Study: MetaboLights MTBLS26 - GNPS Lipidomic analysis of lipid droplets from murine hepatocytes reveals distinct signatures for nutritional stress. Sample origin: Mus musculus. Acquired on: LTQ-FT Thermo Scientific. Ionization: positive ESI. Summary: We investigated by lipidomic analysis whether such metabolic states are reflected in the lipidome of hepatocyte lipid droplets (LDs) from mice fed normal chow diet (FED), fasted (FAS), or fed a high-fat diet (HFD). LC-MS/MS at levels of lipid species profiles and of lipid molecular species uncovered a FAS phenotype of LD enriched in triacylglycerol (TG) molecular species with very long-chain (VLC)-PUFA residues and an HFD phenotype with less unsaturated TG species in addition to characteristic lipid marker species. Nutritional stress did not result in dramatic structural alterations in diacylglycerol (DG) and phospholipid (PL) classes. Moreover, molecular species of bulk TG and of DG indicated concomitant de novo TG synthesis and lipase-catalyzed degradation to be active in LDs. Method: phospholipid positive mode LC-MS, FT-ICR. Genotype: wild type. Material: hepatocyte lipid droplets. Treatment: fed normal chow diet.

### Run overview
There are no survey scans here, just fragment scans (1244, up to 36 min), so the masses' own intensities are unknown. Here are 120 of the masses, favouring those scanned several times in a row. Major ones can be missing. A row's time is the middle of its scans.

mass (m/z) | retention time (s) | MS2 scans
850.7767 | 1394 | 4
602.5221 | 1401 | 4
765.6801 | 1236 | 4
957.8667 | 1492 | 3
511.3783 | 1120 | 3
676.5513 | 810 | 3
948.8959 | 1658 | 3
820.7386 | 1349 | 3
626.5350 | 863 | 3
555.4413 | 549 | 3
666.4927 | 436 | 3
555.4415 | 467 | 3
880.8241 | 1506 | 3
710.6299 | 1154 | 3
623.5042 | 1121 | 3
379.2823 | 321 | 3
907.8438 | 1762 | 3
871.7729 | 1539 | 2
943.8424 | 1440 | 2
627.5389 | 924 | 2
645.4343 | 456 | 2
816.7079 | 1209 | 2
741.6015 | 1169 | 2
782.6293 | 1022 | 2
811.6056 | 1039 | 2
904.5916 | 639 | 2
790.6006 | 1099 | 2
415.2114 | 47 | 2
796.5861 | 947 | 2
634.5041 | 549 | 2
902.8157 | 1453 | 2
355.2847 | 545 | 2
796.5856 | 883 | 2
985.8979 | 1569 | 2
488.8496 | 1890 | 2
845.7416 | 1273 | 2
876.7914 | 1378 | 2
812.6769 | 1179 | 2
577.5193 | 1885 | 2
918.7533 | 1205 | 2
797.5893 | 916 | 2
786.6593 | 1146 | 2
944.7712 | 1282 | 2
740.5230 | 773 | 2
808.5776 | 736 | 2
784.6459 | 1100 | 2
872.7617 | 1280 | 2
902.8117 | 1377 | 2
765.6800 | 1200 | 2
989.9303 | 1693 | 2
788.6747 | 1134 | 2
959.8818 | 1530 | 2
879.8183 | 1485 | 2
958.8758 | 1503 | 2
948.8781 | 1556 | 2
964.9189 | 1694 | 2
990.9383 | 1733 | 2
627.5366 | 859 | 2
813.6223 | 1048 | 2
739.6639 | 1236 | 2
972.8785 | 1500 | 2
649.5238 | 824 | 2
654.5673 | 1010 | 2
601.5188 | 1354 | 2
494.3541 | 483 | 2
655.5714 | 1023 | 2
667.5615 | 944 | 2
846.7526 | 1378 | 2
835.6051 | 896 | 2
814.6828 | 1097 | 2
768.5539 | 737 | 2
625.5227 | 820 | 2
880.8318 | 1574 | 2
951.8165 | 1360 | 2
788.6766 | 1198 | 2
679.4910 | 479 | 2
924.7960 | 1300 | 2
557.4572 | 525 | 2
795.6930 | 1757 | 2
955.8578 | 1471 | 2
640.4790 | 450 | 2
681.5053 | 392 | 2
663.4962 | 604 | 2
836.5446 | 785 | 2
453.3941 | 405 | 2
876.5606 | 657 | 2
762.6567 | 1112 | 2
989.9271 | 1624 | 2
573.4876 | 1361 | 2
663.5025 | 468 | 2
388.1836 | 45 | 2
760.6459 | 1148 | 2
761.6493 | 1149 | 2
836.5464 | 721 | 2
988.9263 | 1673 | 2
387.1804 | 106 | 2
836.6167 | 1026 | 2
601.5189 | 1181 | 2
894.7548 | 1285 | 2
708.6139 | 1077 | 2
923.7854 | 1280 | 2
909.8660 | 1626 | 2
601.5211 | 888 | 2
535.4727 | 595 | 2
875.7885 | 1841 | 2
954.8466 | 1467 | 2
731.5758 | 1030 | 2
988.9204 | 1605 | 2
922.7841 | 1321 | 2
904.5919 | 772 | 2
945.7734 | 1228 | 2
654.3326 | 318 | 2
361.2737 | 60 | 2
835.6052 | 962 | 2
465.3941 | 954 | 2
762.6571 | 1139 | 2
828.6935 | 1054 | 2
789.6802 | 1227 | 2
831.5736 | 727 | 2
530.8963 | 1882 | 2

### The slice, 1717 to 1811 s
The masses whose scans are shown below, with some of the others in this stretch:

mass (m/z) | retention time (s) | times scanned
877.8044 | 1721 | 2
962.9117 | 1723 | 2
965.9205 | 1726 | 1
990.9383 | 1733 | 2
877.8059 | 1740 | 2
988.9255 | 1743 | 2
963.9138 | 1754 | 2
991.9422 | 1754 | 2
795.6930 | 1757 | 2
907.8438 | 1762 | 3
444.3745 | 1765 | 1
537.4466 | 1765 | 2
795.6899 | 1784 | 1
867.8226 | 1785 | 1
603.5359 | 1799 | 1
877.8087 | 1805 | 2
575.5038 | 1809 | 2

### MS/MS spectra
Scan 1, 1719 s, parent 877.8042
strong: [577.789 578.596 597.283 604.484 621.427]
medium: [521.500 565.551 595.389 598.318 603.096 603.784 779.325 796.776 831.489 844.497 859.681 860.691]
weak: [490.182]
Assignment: Ion formula probably C55H106NO6+. The selected precursor is its M+1 isotope peak.

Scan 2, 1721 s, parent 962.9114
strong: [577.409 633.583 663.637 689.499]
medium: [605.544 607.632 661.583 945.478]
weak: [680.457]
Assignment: Ion formula probably C61H120NO6+. Some main peaks are unassigned, so the spectrum may be mixed.

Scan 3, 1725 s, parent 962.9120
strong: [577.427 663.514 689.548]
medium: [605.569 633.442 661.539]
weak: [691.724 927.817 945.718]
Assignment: Ion formula probably C61H120NO6+. Some main peaks are unassigned, so the spectrum may be mixed.

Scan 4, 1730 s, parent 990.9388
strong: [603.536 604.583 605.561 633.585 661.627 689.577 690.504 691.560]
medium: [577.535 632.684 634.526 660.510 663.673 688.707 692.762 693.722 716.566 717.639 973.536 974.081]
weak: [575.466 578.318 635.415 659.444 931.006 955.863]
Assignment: Ion formula probably C63H124NO6+. Some main peaks are unassigned, so the spectrum may be mixed.

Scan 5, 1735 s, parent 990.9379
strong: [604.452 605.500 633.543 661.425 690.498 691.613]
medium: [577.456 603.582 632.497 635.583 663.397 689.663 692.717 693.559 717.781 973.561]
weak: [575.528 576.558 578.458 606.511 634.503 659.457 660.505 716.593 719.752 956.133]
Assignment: Ion formula probably C63H124NO6+. This scan alone may not settle the call. Some main peaks are unassigned, so the spectrum may be mixed.

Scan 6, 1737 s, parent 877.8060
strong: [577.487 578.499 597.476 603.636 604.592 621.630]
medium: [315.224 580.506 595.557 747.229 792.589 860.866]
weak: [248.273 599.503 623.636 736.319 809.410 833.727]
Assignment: Ion formula probably C55H106NO6+. The selected precursor is its M+1 isotope peak.

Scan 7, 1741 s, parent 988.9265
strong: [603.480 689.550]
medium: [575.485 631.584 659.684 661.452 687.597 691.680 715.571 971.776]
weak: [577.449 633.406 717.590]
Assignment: Ion formula probably C63H122NO6+. Some main peaks are unassigned, so the spectrum may be mixed.

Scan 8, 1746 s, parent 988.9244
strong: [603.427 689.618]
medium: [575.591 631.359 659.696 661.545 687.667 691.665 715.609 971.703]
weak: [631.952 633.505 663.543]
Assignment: Ion formula probably C63H122NO6+. Some main peaks are unassigned, so the spectrum may be mixed.

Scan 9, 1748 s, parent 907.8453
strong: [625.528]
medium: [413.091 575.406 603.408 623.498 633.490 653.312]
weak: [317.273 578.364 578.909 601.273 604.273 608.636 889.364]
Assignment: Ion formula probably C57H112NO6+. The selected precursor is its M+1 isotope peak. (p = 0.66)

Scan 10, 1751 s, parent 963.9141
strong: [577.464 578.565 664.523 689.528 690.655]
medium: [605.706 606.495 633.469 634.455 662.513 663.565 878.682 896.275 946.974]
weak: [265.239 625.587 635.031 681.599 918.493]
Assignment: Ion formula probably C61H120NO6+. The selected precursor is its M+1 isotope peak.

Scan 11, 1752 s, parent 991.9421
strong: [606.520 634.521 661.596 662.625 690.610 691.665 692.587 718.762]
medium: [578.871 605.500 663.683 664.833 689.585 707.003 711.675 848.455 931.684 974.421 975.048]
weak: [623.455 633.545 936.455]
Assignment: Ion formula probably C63H124NO6+. The selected precursor is its M+1 isotope peak. (p = 0.68)

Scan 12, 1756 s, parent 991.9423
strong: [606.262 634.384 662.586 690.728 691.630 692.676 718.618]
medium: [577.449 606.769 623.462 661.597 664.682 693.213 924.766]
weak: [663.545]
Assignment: Ion formula probably C63H124NO6+. The selected precursor is its M+1 isotope peak.

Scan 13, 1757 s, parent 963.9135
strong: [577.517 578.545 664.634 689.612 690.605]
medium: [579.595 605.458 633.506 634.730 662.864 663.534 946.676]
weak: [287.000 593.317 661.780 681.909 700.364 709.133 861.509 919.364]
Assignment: Ion formula probably C61H120NO6+. The selected precursor is its M+1 isotope peak. (p = 0.67)

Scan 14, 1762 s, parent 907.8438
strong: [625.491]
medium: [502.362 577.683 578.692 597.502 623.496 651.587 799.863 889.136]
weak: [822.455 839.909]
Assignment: Ion formula probably C57H112NO6+. The selected precursor is its M+1 isotope peak.

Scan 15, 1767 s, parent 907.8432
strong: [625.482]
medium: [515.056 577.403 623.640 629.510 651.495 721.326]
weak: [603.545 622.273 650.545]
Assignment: Ion formula probably C57H112NO6+. The selected precursor is its M+1 isotope peak.

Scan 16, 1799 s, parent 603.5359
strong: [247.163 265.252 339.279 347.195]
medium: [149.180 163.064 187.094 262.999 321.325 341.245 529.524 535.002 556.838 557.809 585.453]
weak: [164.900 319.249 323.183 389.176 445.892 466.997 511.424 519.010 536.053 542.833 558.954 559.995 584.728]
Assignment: Ion formula probably C39H71O4+. Some main peaks are unassigned, so the spectrum may be mixed.

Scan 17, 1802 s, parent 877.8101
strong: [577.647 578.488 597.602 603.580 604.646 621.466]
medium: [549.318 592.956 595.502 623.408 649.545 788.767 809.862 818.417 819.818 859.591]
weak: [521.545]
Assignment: Ion formula probably C55H106NO6+. The selected precursor is its M+1 isotope peak. (p = 0.70)

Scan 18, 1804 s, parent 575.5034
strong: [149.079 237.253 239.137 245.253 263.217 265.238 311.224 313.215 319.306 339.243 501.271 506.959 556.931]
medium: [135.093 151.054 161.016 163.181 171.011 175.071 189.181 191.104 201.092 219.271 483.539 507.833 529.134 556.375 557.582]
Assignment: Ion formula probably C37H67O4+. This scan alone may not settle the call. Some main peaks are unassigned, so the spectrum may be mixed.

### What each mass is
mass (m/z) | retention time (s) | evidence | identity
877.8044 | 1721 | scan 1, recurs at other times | perhaps an isotope peak of C55H106NO6+ (perhaps background, or a peak's tail)
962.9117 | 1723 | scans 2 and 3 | tentatively C61H120NO6+ (the spectrum may be mixed)
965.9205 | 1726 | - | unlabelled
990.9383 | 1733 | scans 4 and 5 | tentatively C63H124NO6+ (the spectrum may be mixed)
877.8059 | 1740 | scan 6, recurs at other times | perhaps an isotope peak of C55H106NO6+ (perhaps background, or a peak's tail)
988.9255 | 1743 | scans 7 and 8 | tentatively C63H122NO6+ (the spectrum may be mixed)
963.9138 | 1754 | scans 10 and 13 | perhaps an isotope peak of C61H120NO6+
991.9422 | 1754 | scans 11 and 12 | perhaps an isotope peak of C63H124NO6+
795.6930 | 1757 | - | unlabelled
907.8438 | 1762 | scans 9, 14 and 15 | perhaps an isotope peak of C57H112NO6+
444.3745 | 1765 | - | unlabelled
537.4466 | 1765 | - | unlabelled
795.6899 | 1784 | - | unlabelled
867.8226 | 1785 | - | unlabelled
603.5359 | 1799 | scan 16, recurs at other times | tentatively C39H71O4+ (the spectrum may be mixed) (perhaps background, or a peak's tail)
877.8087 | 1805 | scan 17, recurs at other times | perhaps an isotope peak of C55H106NO6+ (perhaps background, or a peak's tail)
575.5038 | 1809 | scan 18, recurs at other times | tentatively C37H67O4+ (the spectrum may be mixed) (perhaps background, or a peak's tail)